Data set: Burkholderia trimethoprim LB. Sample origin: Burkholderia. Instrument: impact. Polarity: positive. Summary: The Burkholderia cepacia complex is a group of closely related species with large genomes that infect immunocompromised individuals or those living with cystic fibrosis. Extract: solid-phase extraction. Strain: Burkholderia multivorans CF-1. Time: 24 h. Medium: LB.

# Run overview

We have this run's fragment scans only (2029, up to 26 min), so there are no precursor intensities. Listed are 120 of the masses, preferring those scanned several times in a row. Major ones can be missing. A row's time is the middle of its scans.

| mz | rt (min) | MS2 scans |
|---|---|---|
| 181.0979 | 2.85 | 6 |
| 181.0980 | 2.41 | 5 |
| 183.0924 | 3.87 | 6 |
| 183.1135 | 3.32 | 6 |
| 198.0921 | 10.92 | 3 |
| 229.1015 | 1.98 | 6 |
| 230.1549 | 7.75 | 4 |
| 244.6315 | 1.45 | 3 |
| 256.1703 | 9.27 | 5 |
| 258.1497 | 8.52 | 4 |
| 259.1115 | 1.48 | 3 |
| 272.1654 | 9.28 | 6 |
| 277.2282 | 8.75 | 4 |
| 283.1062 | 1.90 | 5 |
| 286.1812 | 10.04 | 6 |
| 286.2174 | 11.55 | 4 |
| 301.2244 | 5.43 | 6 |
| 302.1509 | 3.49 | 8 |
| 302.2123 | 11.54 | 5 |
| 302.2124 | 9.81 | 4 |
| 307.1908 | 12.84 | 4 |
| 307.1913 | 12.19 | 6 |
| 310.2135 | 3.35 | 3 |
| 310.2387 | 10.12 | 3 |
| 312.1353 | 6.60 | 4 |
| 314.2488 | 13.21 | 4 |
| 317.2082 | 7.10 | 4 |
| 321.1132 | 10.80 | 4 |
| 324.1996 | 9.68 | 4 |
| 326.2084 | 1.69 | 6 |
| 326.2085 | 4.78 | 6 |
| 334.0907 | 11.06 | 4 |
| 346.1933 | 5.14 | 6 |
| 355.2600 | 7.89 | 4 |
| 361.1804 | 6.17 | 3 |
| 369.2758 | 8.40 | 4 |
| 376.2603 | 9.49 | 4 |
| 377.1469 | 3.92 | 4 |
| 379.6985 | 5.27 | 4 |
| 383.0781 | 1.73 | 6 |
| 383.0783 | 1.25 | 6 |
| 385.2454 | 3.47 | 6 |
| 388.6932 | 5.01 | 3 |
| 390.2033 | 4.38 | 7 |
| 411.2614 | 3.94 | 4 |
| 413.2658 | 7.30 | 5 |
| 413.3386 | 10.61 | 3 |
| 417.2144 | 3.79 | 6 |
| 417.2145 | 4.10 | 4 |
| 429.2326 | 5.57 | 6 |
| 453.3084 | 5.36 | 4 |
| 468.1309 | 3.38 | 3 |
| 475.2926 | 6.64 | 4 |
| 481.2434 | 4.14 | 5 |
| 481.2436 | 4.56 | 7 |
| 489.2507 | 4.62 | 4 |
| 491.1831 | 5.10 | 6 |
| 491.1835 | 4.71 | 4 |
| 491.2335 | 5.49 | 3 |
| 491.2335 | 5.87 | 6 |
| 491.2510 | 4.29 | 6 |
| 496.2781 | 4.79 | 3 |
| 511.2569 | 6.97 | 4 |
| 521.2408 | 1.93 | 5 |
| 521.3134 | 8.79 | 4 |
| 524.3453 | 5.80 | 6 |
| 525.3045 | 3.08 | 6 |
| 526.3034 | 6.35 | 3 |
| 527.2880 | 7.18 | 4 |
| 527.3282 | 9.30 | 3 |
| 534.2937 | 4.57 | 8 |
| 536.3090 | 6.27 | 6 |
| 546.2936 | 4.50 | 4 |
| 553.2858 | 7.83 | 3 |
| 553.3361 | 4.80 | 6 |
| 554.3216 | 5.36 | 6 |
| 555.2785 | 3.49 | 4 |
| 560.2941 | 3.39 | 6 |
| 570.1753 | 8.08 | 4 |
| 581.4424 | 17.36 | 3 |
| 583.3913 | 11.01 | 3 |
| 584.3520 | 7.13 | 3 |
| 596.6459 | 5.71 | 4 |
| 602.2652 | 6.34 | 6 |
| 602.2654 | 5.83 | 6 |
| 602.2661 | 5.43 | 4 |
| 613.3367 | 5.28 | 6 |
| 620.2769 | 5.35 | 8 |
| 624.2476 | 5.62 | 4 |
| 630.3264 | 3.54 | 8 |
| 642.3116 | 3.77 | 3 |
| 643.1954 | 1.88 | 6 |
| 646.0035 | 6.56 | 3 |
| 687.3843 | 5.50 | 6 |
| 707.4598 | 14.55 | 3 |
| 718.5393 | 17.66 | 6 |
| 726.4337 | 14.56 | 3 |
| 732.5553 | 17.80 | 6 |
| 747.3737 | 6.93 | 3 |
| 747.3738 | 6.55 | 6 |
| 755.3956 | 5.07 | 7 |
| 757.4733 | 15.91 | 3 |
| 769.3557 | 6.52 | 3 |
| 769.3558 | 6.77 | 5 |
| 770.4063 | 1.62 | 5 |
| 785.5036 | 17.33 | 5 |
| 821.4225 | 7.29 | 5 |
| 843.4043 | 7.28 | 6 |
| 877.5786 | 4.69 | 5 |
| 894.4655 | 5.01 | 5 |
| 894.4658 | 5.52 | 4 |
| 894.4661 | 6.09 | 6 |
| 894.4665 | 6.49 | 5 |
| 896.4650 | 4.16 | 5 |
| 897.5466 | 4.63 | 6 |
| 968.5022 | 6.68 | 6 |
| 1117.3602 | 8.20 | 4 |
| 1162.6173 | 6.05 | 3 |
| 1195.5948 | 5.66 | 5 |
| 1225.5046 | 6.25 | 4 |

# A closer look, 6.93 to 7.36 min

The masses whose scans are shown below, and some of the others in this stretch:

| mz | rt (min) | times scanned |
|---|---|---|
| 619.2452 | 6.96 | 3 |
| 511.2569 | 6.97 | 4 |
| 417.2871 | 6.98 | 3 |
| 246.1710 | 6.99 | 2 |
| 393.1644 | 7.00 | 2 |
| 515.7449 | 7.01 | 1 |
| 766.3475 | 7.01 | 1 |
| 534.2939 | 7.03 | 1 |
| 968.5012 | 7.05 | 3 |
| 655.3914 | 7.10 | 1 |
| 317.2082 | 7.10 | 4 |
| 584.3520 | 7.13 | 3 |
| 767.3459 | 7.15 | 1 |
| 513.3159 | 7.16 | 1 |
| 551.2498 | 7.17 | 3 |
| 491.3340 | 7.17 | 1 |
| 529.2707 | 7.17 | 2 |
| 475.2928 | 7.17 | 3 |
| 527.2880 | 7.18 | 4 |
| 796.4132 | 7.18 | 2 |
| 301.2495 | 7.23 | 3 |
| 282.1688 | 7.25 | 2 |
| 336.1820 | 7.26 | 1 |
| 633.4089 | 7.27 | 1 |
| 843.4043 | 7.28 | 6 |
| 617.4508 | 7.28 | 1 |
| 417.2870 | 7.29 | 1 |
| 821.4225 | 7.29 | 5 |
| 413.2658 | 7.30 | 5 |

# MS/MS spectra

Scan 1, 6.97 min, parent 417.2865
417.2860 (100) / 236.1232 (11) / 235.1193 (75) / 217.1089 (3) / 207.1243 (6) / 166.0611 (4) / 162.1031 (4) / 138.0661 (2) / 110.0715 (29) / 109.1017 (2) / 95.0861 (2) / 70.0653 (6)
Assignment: Ion formula C23H37N4O3+; adduct and structure open.
Fragment ions:
- 70.0653 = C4H8N+
- 110.0715 = C5H8N3+
- 162.1031 = C9H12N3+
- 166.0611 = C7H8N3O2+
- 207.1243 = C10H15N4O+
- 235.1193 = C11H15N4O2+ loss of C12H22O
- 417.2860 = precursor
Structure candidates for C23H38N4O4 [M+H-H2O]+, most likely first:
- CCCCCCCCCCCC(=O)NC(Cc1cnc[nH]1)C(=O)N1CCCC1C(=O)O (in silico) 23%
- none of these 77%

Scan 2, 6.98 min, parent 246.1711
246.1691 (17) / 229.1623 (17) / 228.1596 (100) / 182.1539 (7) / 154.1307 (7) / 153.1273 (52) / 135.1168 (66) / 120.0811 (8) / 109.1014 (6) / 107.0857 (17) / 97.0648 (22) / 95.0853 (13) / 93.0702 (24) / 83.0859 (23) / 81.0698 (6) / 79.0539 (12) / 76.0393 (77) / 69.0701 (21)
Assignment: 3-hydroxydecanoyl glycine, C12H23NO4, [M+H]+, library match (level 2). SMILES CCCCCCCC(O)CC(=O)NCC(=O)O A positional isomer or stereoisomer could give the same spectrum.
Fragment ions:
- 69.0701 = C5H9+ loss of C7H15NO4
- 76.0393 = C2H6NO2+ loss of C10H18O2
- 79.0539 = C6H7+
- 81.0698 = C6H9+ loss of C6H15NO4
- 83.0859 = C6H11+ loss of C6H13NO4
- 93.0702 = C7H9+
- 95.0853 = C7H11+ loss of C5H13NO4
- 97.0648 = C6H9O+ loss of C6H15NO3
- 107.0857 = C8H11+
- 109.1014 = C8H13+ loss of C4H11NO4
- 135.1168 = C10H15+
- 153.1273 = C10H17O+ loss of C2H7NO3
- 182.1539 = C11H20NO+ loss of CH2O2 + H2O
- 228.1596 = C12H22NO3+ loss of H2O
- 246.1691 = precursor

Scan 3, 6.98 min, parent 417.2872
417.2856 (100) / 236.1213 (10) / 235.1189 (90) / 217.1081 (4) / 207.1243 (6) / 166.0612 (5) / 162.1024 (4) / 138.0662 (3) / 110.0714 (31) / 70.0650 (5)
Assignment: Ion formula C23H37N4O3+; adduct and structure open.
Fragment ions:
- 70.0650 = C4H8N+
- 110.0714 = C5H8N3+
- 162.1024 = C9H12N3+
- 166.0612 = C7H8N3O2+
- 207.1243 = C10H15N4O+
- 217.1081 = C11H13N4O+
- 235.1189 = C11H15N4O2+ loss of C12H22O
- 417.2856 = precursor
Structure candidates for C23H38N4O4 [M+H-H2O]+, most likely first:
- CCCCCCCCCCCC(=O)NC(Cc1cnc[nH]1)C(=O)N1CCCC1C(=O)O (in silico) 23%
- none of these 77%

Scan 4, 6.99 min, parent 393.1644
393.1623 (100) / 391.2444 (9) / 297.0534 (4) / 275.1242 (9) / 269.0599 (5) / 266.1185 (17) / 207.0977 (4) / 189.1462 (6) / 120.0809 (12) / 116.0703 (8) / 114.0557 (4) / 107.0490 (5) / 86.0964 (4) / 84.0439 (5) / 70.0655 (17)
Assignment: Ranked ion formulas (unconfirmed): C23H25N2O2S+, score 0.17. Small ions: 120.0809 C8H10N+, 114.0557 C5H8NO2+, 107.0490 C7H7O+, 86.0964 C5H12N+, 70.0655 C4H8N+. Often a marker: 120.0809 (phenylalanine immonium), 86.0964 (leucine or isoleucine immonium), 70.0655 (proline immonium); isomers are possible.

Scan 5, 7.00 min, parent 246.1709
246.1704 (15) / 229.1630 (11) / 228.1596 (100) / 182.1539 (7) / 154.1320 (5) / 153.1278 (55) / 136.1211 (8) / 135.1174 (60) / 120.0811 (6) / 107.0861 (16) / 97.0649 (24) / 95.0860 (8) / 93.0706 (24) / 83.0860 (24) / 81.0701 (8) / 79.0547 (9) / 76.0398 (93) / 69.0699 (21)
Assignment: 3-hydroxydecanoyl glycine, C12H23NO4, [M+H]+, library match (level 2). SMILES CCCCCCCC(O)CC(=O)NCC(=O)O Regioisomers cannot be ruled out by MS2.
Fragment ions:
- 69.0699 = C5H9+ loss of C7H15NO4
- 76.0398 = C2H6NO2+ loss of C10H18O2
- 79.0547 = C6H7+
- 81.0701 = C6H9+ loss of C6H15NO4
- 83.0860 = C6H11+ loss of C6H13NO4
- 93.0706 = C7H9+
- 95.0860 = C7H11+ loss of C5H13NO4
- 97.0649 = C6H9O+ loss of C6H15NO3
- 107.0861 = C8H11+
- 135.1174 = C10H15+
- 153.1278 = C10H17O+ loss of C2H7NO3
- 182.1539 = C11H20NO+ loss of CH2O2 + H2O
- 228.1596 = C12H22NO3+ loss of H2O
- 246.1704 = precursor

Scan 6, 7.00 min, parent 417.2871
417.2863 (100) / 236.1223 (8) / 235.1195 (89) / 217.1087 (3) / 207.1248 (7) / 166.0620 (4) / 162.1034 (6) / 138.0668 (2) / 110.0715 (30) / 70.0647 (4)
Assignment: Ion formula C23H37N4O3+; adduct and structure open.
Fragment ions:
- 70.0647 = C4H8N+
- 110.0715 = C5H8N3+
- 162.1034 = C9H12N3+
- 166.0620 = C7H8N3O2+
- 207.1248 = C10H15N4O+
- 235.1195 = C11H15N4O2+ loss of C12H22O
- 417.2863 = precursor
Structure candidates for C23H38N4O4 [M+H-H2O]+, most likely first:
- CCCCCCCCCCCC(=O)NC(Cc1cnc[nH]1)C(=O)N1CCCC1C(=O)O (in silico) 23%
- none of these 77%

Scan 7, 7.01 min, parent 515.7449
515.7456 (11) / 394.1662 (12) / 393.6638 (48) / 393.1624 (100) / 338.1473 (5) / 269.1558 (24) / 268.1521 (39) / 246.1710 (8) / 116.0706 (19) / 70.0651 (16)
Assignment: Small ions: 116.0706 C5H10NO2+, 70.0651 C4H8N+. Often a marker: 70.0651 (proline immonium); isomers are possible.

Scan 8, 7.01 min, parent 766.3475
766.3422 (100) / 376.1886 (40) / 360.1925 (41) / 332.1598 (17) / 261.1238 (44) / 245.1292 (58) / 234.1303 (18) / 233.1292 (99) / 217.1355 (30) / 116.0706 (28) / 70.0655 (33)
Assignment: Small ions: 116.0706 C5H10NO2+, 70.0655 C4H8N+. Often a marker: 70.0655 (proline immonium); isomers are possible.

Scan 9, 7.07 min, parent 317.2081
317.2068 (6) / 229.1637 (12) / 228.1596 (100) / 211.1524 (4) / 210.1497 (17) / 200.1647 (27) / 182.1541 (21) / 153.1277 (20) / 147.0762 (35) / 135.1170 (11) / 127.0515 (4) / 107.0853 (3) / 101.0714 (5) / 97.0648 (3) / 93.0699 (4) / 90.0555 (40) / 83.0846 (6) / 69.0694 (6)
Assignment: Likely formula C15H28N2O5 ([M+H]+, ion C15H29N2O5+). Likely class: Carboxylic acids and derivatives.
Fragment ions:
- 69.0694 = C5H9+
- 90.0555 = C3H8NO2+
- 93.0699 = C7H9+
- 101.0714 = C4H9N2O+
- 135.1170 = C10H15+ loss of C5H14N2O5
- 147.0762 = C5H11N2O3+ loss of C10H18O2
- 153.1277 = C10H17O+ loss of C5H12N2O4
- 182.1541 = C11H20NO+ loss of C4H9NO4
- 200.1647 = C11H22NO2+ loss of C4H7NO3
- 210.1497 = C12H20NO2+ loss of C3H9NO3
- 228.1596 = C12H22NO3+ loss of C3H7NO2
- 317.2068 = precursor
Structure candidates for C15H28N2O5 [M+H]+, most likely first:
- CCCCCCCC(O)CC(=O)NCC(=O)NC(C)C(=O)O (in silico) 21%
- none of these 79%

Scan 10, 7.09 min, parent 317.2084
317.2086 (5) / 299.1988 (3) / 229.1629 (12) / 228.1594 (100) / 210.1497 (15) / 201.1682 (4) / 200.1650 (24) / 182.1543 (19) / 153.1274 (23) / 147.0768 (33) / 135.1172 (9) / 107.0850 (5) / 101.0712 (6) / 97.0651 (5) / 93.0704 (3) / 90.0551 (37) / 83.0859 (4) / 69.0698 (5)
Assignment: Ion formula C15H29N2O5+; adduct and structure open. Likely class: Carboxylic acids and derivatives.
Fragment ions:
- 69.0698 = C5H9+
- 83.0859 = C6H11+
- 90.0551 = C3H8NO2+
- 97.0651 = C6H9O+
- 101.0712 = C4H9N2O+
- 107.0850 = C8H11+
- 135.1172 = C10H15+ loss of C5H14N2O5
- 147.0768 = C5H11N2O3+ loss of C10H18O2
- 153.1274 = C10H17O+ loss of C5H12N2O4
- 182.1543 = C11H20NO+ loss of C4H9NO4
- 200.1650 = C11H22NO2+ loss of C4H7NO3
- 210.1497 = C12H20NO2+ loss of C3H9NO3
- 228.1594 = C12H22NO3+ loss of C3H7NO2
- 317.2086 = precursor

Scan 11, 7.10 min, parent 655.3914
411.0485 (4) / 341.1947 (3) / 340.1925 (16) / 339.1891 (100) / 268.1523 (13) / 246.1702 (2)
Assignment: Appears at about the same time as scan 9, and the two masses fit one molecule, C15H28N2O5, as [M+H]+ there and [2M+Na]+ here. The ion is then C30H56N4NaO10+.
Fragment ions:
- 268.1523 = C12H23NNaO4+

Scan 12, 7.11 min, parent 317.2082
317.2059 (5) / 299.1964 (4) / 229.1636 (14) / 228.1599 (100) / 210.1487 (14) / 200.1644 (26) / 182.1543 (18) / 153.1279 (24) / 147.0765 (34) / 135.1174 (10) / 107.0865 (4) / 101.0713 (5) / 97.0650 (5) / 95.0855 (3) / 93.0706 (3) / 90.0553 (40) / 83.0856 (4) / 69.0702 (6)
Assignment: Ion formula C15H29N2O5+; adduct and structure open. Likely class: Carboxylic acids and derivatives.
Fragment ions:
- 69.0702 = C5H9+
- 83.0856 = C6H11+
- 90.0553 = C3H8NO2+
- 97.0650 = C6H9O+
- 101.0713 = C4H9N2O+
- 135.1174 = C10H15+ loss of C5H14N2O5
- 147.0765 = C5H11N2O3+ loss of C10H18O2
- 153.1279 = C10H17O+ loss of C5H12N2O4
- 182.1543 = C11H20NO+ loss of C4H9NO4
- 200.1644 = C11H22NO2+ loss of C4H7NO3
- 210.1487 = C12H20NO2+ loss of C3H9NO3
- 228.1599 = C12H22NO3+ loss of C3H7NO2
- 317.2059 = precursor

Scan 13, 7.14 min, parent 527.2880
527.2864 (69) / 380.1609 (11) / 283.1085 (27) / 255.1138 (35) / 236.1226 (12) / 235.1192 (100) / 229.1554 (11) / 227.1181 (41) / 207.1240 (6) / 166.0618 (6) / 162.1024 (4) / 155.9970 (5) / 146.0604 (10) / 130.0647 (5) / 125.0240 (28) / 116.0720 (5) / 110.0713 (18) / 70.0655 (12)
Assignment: Small ions: 125.0240 C6H5O3+, 110.0713 C5H8N3+, 70.0655 C4H8N+. Often a marker: 110.0713 (histidine immonium); isomers are possible.

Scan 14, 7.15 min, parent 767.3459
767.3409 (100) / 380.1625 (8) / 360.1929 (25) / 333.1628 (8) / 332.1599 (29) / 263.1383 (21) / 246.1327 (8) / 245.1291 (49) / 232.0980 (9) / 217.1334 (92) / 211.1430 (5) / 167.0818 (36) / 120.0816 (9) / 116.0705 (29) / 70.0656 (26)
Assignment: Best ion formula, uncertain: C38H51N6O9S+.
Fragment ions:
- 70.0656 = C4H8N+
- 116.0705 = C5H10NO2+
- 120.0816 = C8H10N+
- 167.0818 = C8H11N2O2+
- 217.1334 = C13H17N2O+
- 232.0980 = C13H14NO3+
- 245.1291 = C14H17N2O2+
- 263.1383 = C12H17N5O2+•
- 767.3409 = precursor

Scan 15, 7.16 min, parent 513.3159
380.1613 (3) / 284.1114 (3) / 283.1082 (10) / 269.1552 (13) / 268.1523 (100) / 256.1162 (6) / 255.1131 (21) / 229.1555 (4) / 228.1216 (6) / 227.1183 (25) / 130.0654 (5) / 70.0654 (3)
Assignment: Ion formula C24H46N2NaO8+; adduct and structure open. Another ion of the same compound would help confirm this.
Fragment ions:
- 130.0654 = C9H8N+
- 227.1183 = C14H15N2O+
- 255.1131 = C15H15N2O2+
- 268.1523 = C12H23NNaO4+

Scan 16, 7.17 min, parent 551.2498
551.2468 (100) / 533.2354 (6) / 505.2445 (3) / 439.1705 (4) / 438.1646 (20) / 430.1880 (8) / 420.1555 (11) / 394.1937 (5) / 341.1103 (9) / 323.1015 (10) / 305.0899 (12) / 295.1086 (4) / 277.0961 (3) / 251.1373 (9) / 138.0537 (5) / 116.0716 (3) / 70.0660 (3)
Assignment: Likely formula C27H36N4O7 ([M+Na]+, ion C27H36N4NaO7+). This scan alone may not settle the call.
Fragment ions:
- 70.0660 = C4H8N+
- 116.0716 = C5H10NO2+
- 251.1373 = C11H20N2NaO3+
- 277.0961 = C15H14N2NaO2+
- 295.1086 = C17H15N2O3+
- 305.0899 = C16H14N2NaO3+
- 323.1015 = C16H16N2NaO4+
- 341.1103 = C13H17N4O7+
- 430.1880 = C23H28NO7+ loss of C4H8N3Na
- 438.1646 = C21H25N3NaO6+ loss of C6H11NO
- 505.2445 = C26H34N4NaO5+ loss of CH2O2
- 551.2468 = precursor

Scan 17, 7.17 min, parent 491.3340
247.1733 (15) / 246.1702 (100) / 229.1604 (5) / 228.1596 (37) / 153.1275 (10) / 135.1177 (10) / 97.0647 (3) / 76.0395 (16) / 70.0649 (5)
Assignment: Ion formula C24H47N2O8+; adduct and structure open. Likely class: Carboxylic acids and derivatives.
Fragment ions:
- 70.0649 = C4H8N+
- 76.0395 = C2H6NO2+
- 135.1177 = C10H15+
- 153.1275 = C10H17O+
- 228.1596 = C12H22NO3+
- 246.1702 = C12H24NO4+

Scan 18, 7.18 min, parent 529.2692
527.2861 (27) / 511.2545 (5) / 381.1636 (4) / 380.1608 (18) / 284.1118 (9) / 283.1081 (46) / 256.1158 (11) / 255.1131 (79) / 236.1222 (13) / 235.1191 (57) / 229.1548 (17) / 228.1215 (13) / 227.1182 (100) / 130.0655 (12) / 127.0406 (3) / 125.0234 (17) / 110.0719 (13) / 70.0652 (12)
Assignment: Likely formula C27H36N4O7 ([M+H]+, ion C27H37N4O7+). Another ion of the same compound would help confirm this.
Fragment ions:
- 70.0652 = C4H8N+
- 110.0719 = C5H8N3+
- 125.0234 = C6H5O3+
- 130.0655 = C9H8N+
- 227.1182 = C14H15N2O+
- 229.1548 = C11H21N2O3+
- 255.1131 = C15H15N2O2+
- 283.1081 = C16H15N2O3+
- 380.1608 = C21H22N3O4+ loss of C6H15NO3

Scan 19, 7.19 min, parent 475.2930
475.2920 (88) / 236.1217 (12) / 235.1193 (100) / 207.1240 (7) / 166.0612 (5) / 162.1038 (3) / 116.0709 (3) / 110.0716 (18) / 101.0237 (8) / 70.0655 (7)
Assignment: Ranked ion formulas (unconfirmed): C25H39N4O5+, score 0.31. Small ions: 110.0716 C5H8N3+, 101.0237 C4H5O3+, 70.0655 C4H8N+. Often a marker: 110.0716 (histidine immonium); isomers are possible.

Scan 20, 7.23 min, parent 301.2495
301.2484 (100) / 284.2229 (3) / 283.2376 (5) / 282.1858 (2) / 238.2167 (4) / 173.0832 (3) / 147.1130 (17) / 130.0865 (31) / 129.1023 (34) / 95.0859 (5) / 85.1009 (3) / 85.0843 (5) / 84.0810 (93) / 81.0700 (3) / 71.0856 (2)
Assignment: Ion formula C16H33N2O3+; adduct and structure open. Likely class: Carboxylic acids and derivatives.
Fragment ions:
- 84.0810 = C5H10N+
- 95.0859 = C7H11+
- 129.1023 = C6H13N2O+ loss of C10H20O2
- 130.0865 = C6H12NO2+ loss of C10H21NO
- 147.1130 = C6H15N2O2+ loss of C10H18O
- 238.2167 = C15H28NO+ loss of CH5NO2
- 301.2484 = precursor

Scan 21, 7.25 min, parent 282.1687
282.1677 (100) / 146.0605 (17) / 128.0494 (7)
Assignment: Ion formula C13H25NNaO4+; adduct and structure open. Another ion of the same compound would help confirm this.

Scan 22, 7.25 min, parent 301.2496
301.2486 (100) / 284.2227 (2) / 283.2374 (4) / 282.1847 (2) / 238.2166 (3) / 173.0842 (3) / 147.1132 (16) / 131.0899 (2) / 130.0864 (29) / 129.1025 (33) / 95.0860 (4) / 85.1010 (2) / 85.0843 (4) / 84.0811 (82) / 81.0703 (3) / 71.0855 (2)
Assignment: Ion formula C16H33N2O3+; adduct and structure open. Likely class: Carboxylic acids and derivatives.
Fragment ions:
- 84.0811 = C5H10N+
- 95.0860 = C7H11+
- 129.1025 = C6H13N2O+ loss of C10H20O2
- 130.0864 = C6H12NO2+ loss of C10H21NO
- 147.1132 = C6H15N2O2+ loss of C10H18O
- 301.2486 = precursor

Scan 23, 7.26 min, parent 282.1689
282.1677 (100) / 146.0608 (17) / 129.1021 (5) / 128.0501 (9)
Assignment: Best ion formula, uncertain: C13H25NNaO4+. Another ion of the same compound would help confirm this.

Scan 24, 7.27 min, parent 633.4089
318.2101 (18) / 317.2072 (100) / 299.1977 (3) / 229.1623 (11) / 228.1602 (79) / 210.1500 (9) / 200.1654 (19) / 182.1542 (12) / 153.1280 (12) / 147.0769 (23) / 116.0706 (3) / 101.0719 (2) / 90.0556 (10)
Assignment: Ion formula C30H57N4O10+; adduct and structure open. Likely class: Carboxylic acids and derivatives.
Fragment ions:
- 90.0556 = C3H8NO2+
- 147.0769 = C5H11N2O3+
- 153.1280 = C10H17O+
- 182.1542 = C11H20NO+
- 200.1654 = C11H22NO2+
- 210.1500 = C12H20NO2+
- 228.1602 = C12H22NO3+
- 317.2072 = C15H29N2O5+

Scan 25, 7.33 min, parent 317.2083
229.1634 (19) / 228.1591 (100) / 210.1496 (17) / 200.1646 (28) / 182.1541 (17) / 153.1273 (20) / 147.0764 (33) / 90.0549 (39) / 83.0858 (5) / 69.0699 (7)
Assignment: Likely formula C15H28N2O5 ([M+H]+, ion C15H29N2O5+). Likely class: Carboxylic acids and derivatives.
Fragment ions:
- 69.0699 = C5H9+
- 83.0858 = C6H11+
- 90.0549 = C3H8NO2+
- 147.0764 = C5H11N2O3+ loss of C10H18O2
- 153.1273 = C10H17O+ loss of C5H12N2O4
- 182.1541 = C11H20NO+ loss of C4H9NO4
- 200.1646 = C11H22NO2+ loss of C4H7NO3
- 210.1496 = C12H20NO2+ loss of C3H9NO3
- 228.1591 = C12H22NO3+ loss of C3H7NO2
Structure candidates for C15H28N2O5 [M+H]+, most likely first:
- CCCCCCCC(O)CC(=O)NCC(=O)NC(C)C(=O)O (in silico) 21%
- none of these 79%

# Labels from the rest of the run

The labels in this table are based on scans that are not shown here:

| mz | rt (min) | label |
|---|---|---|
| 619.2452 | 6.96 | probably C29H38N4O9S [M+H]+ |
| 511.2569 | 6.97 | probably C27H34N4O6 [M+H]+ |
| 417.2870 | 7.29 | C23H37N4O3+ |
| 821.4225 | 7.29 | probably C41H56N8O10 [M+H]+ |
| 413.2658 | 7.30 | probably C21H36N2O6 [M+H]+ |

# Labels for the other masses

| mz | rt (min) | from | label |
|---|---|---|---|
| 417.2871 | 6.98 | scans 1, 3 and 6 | C23H37N4O3+ |
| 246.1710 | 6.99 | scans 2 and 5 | putatively 3-hydroxydecanoyl glycine, C12H23NO4 [M+H]+ |
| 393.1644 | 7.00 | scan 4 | unknown |
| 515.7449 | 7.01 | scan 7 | unknown |
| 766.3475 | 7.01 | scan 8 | unknown |
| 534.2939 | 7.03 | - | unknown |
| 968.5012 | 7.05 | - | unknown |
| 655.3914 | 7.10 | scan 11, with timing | probably [2M+Na]+ of the molecule that gives 317.2082 (C15H28N2O5) |
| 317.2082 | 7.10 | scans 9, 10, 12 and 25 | probably C15H28N2O5 [M+H]+ |
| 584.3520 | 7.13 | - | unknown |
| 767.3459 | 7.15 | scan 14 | tentatively C38H51N6O9S+ |
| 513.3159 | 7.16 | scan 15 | probably C24H46N2NaO8+ |
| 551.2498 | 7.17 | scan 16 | probably C27H36N4O7 [M+Na]+ |
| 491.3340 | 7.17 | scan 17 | C24H47N2O8+ |
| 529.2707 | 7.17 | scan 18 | probably C27H36N4O7 [M+H]+ |
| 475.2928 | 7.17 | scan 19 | unknown |
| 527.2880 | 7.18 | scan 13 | unknown |
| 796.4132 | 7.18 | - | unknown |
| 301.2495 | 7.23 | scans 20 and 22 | C16H33N2O3+ |
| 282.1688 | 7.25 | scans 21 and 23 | probably C13H25NNaO4+ |
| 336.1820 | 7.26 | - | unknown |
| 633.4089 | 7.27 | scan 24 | C30H57N4O10+ |
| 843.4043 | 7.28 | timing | probably [M+Na]+ of the molecule that gives 821.4225 (C41H56N8O10) |
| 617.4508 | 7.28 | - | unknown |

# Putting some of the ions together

- At 7.10 min, 2 masses probably come from one molecule, C15H28N2O5: 317.2082 [M+H]+ and 655.3914 [2M+Na]+.
- At 7.29 min, 2 masses probably come from one molecule, C41H56N8O10: 821.4225 [M+H]+ and 843.4043 [M+Na]+.